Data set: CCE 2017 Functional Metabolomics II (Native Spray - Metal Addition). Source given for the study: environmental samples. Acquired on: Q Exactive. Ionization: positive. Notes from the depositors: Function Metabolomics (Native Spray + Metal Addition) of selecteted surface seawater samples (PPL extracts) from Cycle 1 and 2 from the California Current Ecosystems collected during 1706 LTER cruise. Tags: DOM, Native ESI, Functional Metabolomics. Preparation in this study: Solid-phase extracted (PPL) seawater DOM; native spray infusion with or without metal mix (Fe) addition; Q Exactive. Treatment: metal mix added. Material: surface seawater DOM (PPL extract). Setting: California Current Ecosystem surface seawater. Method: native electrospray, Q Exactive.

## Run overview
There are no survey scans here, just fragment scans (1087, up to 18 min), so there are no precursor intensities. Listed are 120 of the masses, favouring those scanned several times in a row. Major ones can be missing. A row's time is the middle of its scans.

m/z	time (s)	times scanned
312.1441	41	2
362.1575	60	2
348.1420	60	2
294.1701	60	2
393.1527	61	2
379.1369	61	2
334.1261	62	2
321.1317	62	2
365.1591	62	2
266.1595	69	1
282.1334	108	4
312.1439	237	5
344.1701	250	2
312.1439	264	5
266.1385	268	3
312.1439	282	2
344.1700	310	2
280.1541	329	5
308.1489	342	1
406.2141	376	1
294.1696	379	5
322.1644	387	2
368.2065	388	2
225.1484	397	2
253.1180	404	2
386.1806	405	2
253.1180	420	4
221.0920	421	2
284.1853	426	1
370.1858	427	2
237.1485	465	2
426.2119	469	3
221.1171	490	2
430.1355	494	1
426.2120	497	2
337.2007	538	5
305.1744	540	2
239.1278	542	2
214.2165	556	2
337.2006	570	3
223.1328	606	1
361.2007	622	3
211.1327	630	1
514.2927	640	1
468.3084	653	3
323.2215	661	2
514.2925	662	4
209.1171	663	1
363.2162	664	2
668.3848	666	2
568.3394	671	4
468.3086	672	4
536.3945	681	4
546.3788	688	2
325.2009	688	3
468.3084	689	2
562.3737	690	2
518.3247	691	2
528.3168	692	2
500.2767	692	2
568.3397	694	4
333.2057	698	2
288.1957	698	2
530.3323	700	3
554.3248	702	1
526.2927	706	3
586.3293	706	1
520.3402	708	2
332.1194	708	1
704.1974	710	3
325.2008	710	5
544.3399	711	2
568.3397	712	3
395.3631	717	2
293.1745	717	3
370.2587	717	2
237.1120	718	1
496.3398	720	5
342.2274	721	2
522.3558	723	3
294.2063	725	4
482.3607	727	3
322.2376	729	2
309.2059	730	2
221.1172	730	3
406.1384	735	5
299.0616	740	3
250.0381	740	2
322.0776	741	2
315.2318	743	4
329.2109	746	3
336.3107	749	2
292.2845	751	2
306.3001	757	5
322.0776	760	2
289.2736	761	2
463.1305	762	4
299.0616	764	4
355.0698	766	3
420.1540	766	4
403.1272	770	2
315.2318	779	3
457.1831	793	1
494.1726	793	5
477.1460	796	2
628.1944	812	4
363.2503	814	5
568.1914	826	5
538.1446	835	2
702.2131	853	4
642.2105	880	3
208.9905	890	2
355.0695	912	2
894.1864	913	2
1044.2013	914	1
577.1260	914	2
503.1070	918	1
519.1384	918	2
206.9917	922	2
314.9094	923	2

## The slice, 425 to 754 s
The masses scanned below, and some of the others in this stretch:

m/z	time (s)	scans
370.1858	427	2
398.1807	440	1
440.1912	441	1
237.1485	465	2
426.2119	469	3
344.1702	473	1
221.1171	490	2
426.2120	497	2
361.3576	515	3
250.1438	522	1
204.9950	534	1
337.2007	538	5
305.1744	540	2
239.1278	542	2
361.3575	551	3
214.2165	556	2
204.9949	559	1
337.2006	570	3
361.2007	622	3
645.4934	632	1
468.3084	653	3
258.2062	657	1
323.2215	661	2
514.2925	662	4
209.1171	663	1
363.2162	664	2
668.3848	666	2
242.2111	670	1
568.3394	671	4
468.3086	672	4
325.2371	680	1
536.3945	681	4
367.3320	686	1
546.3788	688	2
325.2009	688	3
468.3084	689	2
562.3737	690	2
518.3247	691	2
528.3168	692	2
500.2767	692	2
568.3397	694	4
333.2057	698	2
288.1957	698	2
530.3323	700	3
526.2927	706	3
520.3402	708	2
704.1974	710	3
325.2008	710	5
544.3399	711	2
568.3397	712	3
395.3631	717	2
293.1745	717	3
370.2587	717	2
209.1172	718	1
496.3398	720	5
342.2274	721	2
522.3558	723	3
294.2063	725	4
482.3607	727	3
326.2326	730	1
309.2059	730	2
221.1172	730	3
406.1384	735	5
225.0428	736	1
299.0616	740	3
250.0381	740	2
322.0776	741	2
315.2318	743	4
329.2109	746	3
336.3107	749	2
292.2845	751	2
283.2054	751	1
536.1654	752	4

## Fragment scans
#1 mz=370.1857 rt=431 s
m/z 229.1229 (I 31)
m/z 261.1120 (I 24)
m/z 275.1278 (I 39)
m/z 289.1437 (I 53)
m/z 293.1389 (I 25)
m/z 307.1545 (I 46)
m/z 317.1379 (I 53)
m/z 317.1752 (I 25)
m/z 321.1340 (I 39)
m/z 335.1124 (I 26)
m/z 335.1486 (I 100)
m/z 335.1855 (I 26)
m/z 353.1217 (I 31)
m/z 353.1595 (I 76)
Likely formula C18H24O7 ([M+NH4]+, ion C18H28NO7+). (p = 0.95).
Peaks: m/z 353.1595 C18H25O7+ | m/z 321.1340 C17H21O6+ | m/z 307.1545 C17H23O5+ | m/z 293.1389 C16H21O5+ | m/z 289.1437 C17H21O4+ | m/z 275.1278 C16H19O4+ | m/z 229.1229 C15H17O2+

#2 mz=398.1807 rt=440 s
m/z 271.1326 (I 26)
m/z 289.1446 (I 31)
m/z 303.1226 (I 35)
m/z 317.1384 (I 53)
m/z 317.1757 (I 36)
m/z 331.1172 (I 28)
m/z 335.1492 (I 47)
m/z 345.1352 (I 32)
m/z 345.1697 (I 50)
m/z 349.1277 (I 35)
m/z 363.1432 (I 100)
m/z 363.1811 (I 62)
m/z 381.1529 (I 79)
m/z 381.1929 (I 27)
Likely formula C19H24O8 ([M+NH4]+, ion C19H28NO8+).

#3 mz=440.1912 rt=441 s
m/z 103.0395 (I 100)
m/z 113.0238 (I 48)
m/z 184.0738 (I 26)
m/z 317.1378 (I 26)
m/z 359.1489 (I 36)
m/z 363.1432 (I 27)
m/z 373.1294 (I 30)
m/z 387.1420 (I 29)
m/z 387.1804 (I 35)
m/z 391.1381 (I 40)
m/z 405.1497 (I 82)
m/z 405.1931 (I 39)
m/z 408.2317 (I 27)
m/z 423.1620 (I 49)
Best ion formula, uncertain: C21H30NO9+. This spectrum alone may not be enough to confirm it.

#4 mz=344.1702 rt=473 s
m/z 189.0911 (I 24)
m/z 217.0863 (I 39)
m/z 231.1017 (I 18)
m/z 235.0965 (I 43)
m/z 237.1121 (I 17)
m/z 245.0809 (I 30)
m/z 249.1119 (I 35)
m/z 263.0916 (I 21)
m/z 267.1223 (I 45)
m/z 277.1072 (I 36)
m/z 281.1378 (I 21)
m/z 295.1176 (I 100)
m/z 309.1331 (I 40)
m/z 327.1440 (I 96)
Likely formula C16H22O7 ([M+NH4]+, ion C16H26NO7+). (p = 0.99).
Peaks: m/z 327.1440 C16H23O7+ | m/z 277.1072 C15H17O5+ | m/z 263.0916 C14H15O5+ | m/z 245.0809 C14H13O4+ | m/z 237.1121 C13H17O4+ | m/z 235.0965 C13H15O4+ | m/z 231.1017 C14H15O3+ | m/z 217.0863 C13H13O3+ | m/z 189.0911 C12H13O2+

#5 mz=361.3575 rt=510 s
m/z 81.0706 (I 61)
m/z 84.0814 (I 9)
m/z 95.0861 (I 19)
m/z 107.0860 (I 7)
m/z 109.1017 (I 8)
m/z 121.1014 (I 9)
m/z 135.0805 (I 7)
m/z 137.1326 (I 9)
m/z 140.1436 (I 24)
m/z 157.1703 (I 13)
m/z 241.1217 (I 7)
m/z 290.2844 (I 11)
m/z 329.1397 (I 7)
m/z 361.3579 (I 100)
Likely formula C24H44N2 ([M+H]+, ion C24H45N2+). (p = 0.85).
Peaks: m/z 361.3579 C24H45N2+ precursor | m/z 290.2844 C20H36N+ | m/z 157.1703 C9H21N2+ | m/z 140.1436 C9H18N+ | m/z 137.1326 C10H17+ | m/z 121.1014 C9H13+ | m/z 109.1017 C8H13+ | m/z 107.0860 C8H11+ | m/z 95.0861 C7H11+ | m/z 84.0814 C5H10N+ | m/z 81.0706 C6H9+

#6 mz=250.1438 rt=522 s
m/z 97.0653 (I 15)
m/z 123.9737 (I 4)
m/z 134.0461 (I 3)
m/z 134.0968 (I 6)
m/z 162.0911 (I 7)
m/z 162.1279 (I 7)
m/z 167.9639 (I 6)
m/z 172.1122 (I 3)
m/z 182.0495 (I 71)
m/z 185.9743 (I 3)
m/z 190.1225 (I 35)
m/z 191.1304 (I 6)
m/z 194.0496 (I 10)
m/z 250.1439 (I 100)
Composition C14H20NO3+; not identified further.

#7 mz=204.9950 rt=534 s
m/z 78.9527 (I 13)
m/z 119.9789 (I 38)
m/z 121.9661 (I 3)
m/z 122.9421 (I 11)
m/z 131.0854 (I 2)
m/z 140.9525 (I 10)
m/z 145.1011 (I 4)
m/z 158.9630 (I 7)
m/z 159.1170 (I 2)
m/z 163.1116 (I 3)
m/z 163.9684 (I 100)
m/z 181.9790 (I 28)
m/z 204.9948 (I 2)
Likely inorganic or metal-containing ion. (p = 0.80)

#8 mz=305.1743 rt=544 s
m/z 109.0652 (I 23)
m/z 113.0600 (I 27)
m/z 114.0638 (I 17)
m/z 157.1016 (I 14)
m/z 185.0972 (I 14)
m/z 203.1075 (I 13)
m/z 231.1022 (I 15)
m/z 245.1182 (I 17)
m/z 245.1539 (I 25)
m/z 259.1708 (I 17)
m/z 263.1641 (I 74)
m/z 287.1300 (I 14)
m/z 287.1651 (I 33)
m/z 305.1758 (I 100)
Composition C18H25O4+; not identified further. (p = 0.98).
Peaks: m/z 305.1758 C18H25O4+ precursor | m/z 287.1651 C18H23O3+ | m/z 259.1708 C17H23O2+ | m/z 245.1539 C16H21O2+ | m/z 245.1182 C15H17O3+ | m/z 231.1022 C14H15O3+ | m/z 203.1075 C13H15O2+ | m/z 185.0972 C13H13O+ | m/z 157.1016 C12H13+ | m/z 113.0600 C6H9O2+ | m/z 109.0652 C7H9O+

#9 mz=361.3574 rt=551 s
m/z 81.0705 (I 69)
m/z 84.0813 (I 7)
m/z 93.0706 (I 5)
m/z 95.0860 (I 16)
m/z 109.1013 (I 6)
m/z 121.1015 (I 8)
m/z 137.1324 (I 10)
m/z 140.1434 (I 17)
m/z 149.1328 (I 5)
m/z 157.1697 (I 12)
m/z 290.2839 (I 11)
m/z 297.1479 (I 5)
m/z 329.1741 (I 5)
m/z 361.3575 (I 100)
Likely formula C24H44N2 ([M+H]+, ion C24H45N2+). (p = 0.86).
Peaks: m/z 361.3575 C24H45N2+ precursor | m/z 157.1697 C9H21N2+ | m/z 149.1328 C11H17+ | m/z 140.1434 C9H18N+ | m/z 137.1324 C10H17+ | m/z 121.1015 C9H13+ | m/z 109.1013 C8H13+ | m/z 95.0860 C7H11+ | m/z 93.0706 C7H9+ | m/z 84.0813 C5H10N+ | m/z 81.0705 C6H9+

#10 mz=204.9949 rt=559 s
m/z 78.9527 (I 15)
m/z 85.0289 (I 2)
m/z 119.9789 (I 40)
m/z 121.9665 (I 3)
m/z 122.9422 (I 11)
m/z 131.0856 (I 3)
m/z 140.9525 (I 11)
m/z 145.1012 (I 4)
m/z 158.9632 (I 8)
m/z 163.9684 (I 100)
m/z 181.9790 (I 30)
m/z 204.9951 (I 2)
Likely inorganic or metal-containing ion. (p = 0.80)

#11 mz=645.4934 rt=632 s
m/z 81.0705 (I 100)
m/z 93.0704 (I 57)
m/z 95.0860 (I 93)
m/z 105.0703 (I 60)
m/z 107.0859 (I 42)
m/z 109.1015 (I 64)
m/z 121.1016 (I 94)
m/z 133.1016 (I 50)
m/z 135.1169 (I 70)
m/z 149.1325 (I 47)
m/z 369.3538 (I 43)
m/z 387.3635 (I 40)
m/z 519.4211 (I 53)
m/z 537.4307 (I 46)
Small ions: 149.1325 C11H17+, 135.1169 C10H15+, 133.1016 C10H13+, 121.1016 C9H13+, 109.1015 C8H13+, 107.0859 C8H11+, 105.0703 C8H9+, 95.0860 C7H11+, 93.0704 C7H9+, 81.0705 C6H9+. No formula scored well. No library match.

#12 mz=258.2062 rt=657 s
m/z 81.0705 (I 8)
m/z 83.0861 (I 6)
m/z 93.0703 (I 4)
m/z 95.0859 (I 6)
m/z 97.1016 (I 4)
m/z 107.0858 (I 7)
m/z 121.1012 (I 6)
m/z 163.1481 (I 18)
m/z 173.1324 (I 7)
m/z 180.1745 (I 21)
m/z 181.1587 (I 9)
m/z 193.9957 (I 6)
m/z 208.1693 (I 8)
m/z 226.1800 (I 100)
Likely formula C14H27NO3 ([M+H]+, ion C14H28NO3+).

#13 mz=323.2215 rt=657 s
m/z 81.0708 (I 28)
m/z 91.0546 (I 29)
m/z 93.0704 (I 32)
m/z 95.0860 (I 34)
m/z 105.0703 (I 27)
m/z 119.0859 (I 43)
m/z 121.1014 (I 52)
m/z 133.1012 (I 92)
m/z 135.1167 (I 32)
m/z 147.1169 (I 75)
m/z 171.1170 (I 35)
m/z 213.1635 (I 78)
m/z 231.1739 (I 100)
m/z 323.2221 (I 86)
Composition C19H31O4+; not identified further. (p = 1.00).
Peaks: m/z 323.2221 C19H31O4+ precursor | m/z 171.1170 C13H15+ | m/z 147.1169 C11H15+ | m/z 135.1167 C10H15+ | m/z 133.1012 C10H13+ | m/z 121.1014 C9H13+ | m/z 119.0859 C9H11+ | m/z 105.0703 C8H9+ | m/z 95.0860 C7H11+ | m/z 93.0704 C7H9+ | m/z 91.0546 C7H7+ | m/z 81.0708 C6H9+

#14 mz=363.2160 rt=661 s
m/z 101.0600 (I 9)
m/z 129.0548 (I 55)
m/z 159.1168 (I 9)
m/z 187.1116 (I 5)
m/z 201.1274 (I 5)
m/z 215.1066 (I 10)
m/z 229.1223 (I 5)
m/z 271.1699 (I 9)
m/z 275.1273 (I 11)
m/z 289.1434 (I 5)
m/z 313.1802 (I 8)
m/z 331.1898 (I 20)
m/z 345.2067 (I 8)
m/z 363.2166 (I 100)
Likely formula C21H30O5 ([M+H]+, ion C21H31O5+). (p = 0.84).
Peaks: m/z 363.2166 C21H31O5+ precursor | m/z 345.2067 C21H29O4+ | m/z 313.1802 C20H25O3+ | m/z 271.1699 C18H23O2+ | m/z 229.1223 C15H17O2+ | m/z 215.1066 C14H15O2+ | m/z 201.1274 C14H17O+ | m/z 187.1116 C13H15O+ | m/z 159.1168 C12H15+ | m/z 129.0548 C6H9O3+ | m/z 101.0600 C5H9O2+

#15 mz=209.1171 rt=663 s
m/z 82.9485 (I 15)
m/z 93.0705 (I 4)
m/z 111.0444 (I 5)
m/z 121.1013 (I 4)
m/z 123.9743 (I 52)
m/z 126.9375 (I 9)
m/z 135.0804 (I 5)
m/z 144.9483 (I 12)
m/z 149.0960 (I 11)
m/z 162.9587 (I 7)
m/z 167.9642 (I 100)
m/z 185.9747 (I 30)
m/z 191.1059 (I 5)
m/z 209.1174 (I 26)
Best ion formula, uncertain: C12H17O3+. Much of the strong signal is not assigned to this ion.

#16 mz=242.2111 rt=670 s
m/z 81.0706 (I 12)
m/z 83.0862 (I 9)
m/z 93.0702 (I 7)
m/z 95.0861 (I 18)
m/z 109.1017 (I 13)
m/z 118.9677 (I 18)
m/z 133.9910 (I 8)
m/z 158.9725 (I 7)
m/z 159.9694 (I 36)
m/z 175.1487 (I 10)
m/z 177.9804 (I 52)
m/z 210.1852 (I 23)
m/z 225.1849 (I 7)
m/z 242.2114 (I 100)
Composition C14H28NO2+; not identified further.

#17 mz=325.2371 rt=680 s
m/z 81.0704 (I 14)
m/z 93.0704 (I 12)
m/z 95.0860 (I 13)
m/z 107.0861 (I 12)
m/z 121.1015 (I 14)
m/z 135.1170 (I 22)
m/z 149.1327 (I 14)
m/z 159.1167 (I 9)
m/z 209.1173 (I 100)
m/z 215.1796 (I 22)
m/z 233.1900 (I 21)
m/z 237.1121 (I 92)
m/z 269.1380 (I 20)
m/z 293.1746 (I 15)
Likely formula C19H32O4 ([M+H]+, ion C19H33O4+). (p = 0.73).
Peaks: m/z 233.1900 C16H25O+ | m/z 215.1796 C16H23+ | m/z 209.1173 C12H17O3+ | m/z 159.1167 C12H15+ | m/z 149.1327 C11H17+ | m/z 135.1170 C10H15+ | m/z 121.1015 C9H13+ | m/z 107.0861 C8H11+ | m/z 95.0860 C7H11+ | m/z 93.0704 C7H9+ | m/z 81.0704 C6H9+

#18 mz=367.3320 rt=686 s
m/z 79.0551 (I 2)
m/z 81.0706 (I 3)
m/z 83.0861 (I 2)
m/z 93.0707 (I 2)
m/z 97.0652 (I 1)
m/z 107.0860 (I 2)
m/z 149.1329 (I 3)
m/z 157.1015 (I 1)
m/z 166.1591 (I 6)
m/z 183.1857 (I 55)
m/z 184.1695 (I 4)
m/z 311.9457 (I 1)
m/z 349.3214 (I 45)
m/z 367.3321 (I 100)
Likely 1,13-diazacyclotetracosane-2,14-dione, O=C1CCCCCCCCCCNC(=O)CCCCCCCCCCN1 (C22H42N2O2, [M+H]+). (p = 0.76).
Peaks: m/z 367.3321 C22H43N2O2+ precursor | m/z 349.3214 C22H41N2O+ | m/z 184.1695 C11H22NO+ | m/z 183.1857 C11H23N2+ | m/z 166.1591 C11H20N+ | m/z 149.1329 C11H17+ | m/z 107.0860 C8H11+ | m/z 93.0707 C7H9+ | m/z 81.0706 C6H9+
Structure candidates for C22H42N2O2 [M+H]+, most likely first: 1,13-diazacyclotetracosane-2,14-dione, O=C1CCCCCCCCCCNC(=O)CCCCCCCCCCN1 (76%) | none of these (24%)

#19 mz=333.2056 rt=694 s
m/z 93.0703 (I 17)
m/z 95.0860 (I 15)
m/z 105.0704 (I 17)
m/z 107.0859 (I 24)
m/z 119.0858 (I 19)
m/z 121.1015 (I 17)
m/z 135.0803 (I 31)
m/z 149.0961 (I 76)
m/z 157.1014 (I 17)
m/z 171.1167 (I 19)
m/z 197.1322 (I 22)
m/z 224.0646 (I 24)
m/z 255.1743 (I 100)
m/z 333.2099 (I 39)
Composition C20H29O4+; not identified further. (p = 1.00).
Peaks: m/z 333.2099 C20H29O4+ precursor | m/z 171.1167 C13H15+ | m/z 157.1014 C12H13+ | m/z 149.0961 C10H13O+ | m/z 135.0803 C9H11O+ | m/z 121.1015 C9H13+ | m/z 119.0858 C9H11+ | m/z 107.0859 C8H11+ | m/z 105.0704 C8H9+ | m/z 95.0860 C7H11+ | m/z 93.0703 C7H9+

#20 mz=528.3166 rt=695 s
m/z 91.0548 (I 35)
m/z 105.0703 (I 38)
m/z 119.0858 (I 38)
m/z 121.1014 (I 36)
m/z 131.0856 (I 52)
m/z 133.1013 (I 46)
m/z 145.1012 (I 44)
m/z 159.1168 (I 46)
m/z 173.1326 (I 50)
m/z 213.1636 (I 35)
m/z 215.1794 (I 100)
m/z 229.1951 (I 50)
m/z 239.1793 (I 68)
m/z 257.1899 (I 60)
Best ion formula, uncertain: C27H46NO9+. (p = 0.60).
Peaks: m/z 229.1951 C17H25+ | m/z 215.1794 C16H23+ | m/z 213.1636 C16H21+ | m/z 173.1326 C13H17+ | m/z 159.1168 C12H15+ | m/z 145.1012 C11H13+ | m/z 133.1013 C10H13+ | m/z 131.0856 C10H11+ | m/z 121.1014 C9H13+ | m/z 119.0858 C9H11+ | m/z 105.0703 C8H9+ | m/z 91.0548 C7H7+

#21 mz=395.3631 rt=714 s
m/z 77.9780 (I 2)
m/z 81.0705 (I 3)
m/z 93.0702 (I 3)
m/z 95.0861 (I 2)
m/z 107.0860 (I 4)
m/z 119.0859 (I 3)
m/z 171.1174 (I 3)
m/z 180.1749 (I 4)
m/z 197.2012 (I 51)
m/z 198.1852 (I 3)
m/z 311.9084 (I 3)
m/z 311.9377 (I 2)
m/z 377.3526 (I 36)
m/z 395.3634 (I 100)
Best ion formula, uncertain: C24H47N2O2+. (p = 0.78).
Peaks: m/z 395.3634 C24H47N2O2+ precursor | m/z 377.3526 C24H45N2O+ | m/z 198.1852 C12H24NO+ | m/z 197.2012 C12H25N2+ | m/z 180.1749 C12H22N+ | m/z 171.1174 C13H15+ | m/z 119.0859 C9H11+ | m/z 107.0860 C8H11+ | m/z 95.0861 C7H11+ | m/z 93.0702 C7H9+ | m/z 81.0705 C6H9+
Structure candidates for C24H46N2O2 [M+H]+, most likely first: 1,14-diazacyclohexacosane-2,15-dione, O=C1CCCCCCCCCCCNC(=O)CCCCCCCCCCCN1 (35%) | none of these (65%)

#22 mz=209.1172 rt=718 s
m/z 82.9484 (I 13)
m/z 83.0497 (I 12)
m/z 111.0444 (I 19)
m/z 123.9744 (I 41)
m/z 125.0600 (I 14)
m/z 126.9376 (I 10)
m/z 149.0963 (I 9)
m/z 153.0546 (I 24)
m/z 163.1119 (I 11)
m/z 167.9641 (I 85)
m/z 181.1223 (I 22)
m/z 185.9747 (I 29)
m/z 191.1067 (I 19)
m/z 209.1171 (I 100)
Best ion formula, uncertain: C12H17O3+.

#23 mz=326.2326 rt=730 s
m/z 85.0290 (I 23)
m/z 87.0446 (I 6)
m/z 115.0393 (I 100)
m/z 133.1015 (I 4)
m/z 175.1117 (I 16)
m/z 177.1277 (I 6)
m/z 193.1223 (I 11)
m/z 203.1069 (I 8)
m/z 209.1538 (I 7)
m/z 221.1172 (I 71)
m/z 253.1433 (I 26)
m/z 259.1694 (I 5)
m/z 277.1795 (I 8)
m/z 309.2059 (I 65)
Best ion formula, uncertain: C18H32NO4+.

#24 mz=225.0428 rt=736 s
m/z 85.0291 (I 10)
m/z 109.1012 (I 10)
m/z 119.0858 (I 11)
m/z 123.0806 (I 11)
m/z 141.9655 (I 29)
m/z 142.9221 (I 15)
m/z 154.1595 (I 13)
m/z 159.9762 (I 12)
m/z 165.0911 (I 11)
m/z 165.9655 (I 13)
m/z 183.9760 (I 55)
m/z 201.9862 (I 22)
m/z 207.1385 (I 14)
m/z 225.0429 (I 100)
Small ions: 85.0291 C4H5O2+. No formula scored well. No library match.

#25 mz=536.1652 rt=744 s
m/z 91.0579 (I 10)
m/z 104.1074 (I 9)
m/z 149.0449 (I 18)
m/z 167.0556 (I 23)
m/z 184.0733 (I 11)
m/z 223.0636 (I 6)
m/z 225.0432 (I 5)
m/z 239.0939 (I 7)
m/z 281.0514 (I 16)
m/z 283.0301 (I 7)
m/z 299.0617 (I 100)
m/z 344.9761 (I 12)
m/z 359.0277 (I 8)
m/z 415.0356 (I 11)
Small ions: 149.0449 C5H9O5+, 104.1074 C5H14NO+. No formula scored well. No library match.

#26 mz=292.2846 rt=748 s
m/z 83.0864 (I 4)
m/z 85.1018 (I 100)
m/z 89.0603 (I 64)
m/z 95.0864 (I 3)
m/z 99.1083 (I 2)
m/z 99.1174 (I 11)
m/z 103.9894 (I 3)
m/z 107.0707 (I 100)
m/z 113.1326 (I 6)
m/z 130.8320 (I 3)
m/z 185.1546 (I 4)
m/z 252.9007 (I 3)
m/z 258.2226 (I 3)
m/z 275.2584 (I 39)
Tentatively 2-(2-dodecoxyethoxy)ethanol, CCCCCCCCCCCCOCCOCCO or a related isomer (C16H34O3, [M+NH4]+). (p = 0.53). Class: Organooxygen compounds.
Peaks: m/z 275.2584 C16H35O3+ | m/z 113.1326 C8H17+ | m/z 107.0707 C4H11O3+ | m/z 99.1174 C7H15+ | m/z 85.1018 C6H13+ | m/z 83.0864 C6H11+

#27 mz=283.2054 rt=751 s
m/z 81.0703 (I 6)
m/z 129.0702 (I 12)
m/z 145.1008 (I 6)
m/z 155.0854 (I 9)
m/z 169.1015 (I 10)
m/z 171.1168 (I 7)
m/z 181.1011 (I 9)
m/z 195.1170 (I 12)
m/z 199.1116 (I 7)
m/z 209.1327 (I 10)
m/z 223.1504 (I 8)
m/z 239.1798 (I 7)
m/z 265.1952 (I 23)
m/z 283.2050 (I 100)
Mass differences fit H2O to 265.1952. Candidate ion formulas, none certain: C20H27O+ 0.92. Under C20H27O+: peaks explained: 265.1952 C20H25+, 239.1798 C18H23+, 209.1327 C16H17+, 199.1116 C14H15O+, 195.1170 C15H15+, 181.1011 C14H13+, 171.1168 C13H15+, 169.1015 C13H13+, 155.0854 C12H11+, 145.1008 C11H13+, 129.0702 C10H9+, 81.0703 C6H9+. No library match.

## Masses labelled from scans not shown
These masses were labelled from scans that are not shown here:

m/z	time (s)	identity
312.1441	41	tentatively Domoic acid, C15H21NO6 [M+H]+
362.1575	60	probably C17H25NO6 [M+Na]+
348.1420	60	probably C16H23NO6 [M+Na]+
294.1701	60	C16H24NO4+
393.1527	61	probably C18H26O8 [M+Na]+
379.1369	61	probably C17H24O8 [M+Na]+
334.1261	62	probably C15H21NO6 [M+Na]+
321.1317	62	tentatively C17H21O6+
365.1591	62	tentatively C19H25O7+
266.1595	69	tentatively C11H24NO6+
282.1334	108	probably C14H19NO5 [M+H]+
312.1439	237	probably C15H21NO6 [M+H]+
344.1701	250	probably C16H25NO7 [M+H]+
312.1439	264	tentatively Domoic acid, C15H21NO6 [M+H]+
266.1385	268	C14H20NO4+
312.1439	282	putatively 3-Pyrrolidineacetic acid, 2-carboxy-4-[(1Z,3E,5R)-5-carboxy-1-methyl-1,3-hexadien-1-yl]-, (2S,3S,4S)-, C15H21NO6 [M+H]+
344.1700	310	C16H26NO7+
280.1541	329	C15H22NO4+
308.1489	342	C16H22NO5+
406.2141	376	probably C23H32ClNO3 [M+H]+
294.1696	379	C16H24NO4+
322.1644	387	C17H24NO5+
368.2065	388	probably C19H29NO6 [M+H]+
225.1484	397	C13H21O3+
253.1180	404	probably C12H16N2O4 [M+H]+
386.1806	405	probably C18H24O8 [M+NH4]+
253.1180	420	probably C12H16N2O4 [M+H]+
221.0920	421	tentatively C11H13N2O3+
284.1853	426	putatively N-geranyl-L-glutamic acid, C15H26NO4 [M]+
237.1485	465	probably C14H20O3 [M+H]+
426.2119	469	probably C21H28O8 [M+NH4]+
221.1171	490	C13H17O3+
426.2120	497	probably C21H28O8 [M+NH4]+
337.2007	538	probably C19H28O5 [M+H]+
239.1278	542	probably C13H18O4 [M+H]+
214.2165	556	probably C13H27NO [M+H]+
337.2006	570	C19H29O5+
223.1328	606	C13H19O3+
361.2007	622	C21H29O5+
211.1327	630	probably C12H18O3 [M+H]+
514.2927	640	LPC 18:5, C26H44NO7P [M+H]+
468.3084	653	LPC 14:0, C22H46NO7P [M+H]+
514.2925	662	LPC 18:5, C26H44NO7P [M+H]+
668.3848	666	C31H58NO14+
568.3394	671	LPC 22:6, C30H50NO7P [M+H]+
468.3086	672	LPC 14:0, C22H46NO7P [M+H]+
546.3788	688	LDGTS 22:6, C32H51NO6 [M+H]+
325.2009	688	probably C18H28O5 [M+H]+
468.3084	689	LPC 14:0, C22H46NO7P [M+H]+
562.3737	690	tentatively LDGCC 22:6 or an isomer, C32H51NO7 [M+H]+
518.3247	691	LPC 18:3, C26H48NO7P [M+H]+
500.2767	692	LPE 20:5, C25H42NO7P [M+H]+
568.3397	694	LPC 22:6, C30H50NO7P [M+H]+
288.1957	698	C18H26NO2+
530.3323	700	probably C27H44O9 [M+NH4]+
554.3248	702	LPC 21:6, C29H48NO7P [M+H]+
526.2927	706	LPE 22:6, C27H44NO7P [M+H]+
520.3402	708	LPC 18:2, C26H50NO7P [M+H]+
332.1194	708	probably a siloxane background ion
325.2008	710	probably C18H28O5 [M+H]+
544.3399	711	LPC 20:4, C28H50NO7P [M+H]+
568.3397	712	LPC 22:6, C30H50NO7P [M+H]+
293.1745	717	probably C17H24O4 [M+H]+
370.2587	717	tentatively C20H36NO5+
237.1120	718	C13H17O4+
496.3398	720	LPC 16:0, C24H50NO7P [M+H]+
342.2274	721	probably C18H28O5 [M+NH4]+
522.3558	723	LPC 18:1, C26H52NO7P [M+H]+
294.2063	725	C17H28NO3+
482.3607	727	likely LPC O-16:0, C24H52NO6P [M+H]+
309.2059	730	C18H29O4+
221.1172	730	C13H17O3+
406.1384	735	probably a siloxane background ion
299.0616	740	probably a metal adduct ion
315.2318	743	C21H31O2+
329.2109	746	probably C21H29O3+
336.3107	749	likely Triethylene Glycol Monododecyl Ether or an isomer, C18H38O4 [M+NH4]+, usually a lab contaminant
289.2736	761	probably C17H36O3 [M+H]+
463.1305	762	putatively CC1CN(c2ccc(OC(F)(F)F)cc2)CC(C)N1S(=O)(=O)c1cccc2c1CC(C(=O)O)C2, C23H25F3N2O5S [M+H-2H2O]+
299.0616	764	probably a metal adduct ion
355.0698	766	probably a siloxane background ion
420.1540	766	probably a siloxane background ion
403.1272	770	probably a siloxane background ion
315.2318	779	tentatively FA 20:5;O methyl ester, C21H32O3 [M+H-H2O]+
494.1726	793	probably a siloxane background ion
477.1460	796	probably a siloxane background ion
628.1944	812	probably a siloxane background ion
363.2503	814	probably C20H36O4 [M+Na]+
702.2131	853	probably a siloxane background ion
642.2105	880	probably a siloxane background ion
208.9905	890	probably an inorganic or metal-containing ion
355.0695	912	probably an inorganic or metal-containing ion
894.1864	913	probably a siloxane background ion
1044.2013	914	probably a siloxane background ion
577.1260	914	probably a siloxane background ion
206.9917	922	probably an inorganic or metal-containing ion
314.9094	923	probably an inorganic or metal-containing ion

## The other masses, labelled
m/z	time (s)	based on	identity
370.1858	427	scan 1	probably C18H24O7 [M+NH4]+
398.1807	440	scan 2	probably C19H24O8 [M+NH4]+
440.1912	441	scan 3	tentatively C21H30NO9+
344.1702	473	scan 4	probably C16H22O7 [M+NH4]+
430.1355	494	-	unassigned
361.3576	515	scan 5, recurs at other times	probably C24H44N2 [M+H]+ (perhaps background, or a peak's tail)
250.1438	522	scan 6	probably C14H20NO3+
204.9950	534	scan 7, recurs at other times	probably an inorganic or metal-containing ion (perhaps background, or a peak's tail)
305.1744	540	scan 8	C18H25O4+
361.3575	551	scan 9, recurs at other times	probably C24H44N2 [M+H]+ (perhaps background, or a peak's tail)
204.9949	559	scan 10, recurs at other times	probably an inorganic or metal-containing ion (perhaps background, or a peak's tail)
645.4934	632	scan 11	unassigned
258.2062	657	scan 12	probably C14H27NO3 [M+H]+
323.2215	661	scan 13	C19H31O4+
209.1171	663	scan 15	tentatively C12H17O3+ (the spectrum may be mixed)
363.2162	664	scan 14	probably C21H30O5 [M+H]+
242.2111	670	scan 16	probably C14H28NO2+
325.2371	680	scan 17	probably C19H32O4 [M+H]+
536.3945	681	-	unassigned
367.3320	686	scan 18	likely 1,13-diazacyclotetracosane-2,14-dione, C22H42N2O2 [M+H]+, usually a lab contaminant
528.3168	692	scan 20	tentatively C27H46NO9+
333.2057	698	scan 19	C20H29O4+
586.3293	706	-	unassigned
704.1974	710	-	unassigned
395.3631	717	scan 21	tentatively C24H47N2O2+
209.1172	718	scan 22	tentatively C12H17O3+
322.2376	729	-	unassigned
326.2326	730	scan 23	tentatively C18H32NO4+
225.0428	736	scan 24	unassigned
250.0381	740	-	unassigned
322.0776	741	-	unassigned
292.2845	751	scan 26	tentatively 2-(2-dodecoxyethoxy)ethanol or an isomer, C16H34O3 [M+NH4]+, usually a lab contaminant
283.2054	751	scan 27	unassigned
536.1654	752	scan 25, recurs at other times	unassigned (perhaps background, or a peak's tail)
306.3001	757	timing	probably [M+NH4]+ of the molecule that gives 289.2736 (C17H36O3)
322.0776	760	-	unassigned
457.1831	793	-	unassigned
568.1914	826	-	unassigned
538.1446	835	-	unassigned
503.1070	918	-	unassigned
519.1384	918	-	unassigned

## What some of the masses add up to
- At 761 s, 2 masses probably come from one molecule, C17H36O3: 289.2736 [M+H]+ and 306.3001 [M+NH4]+.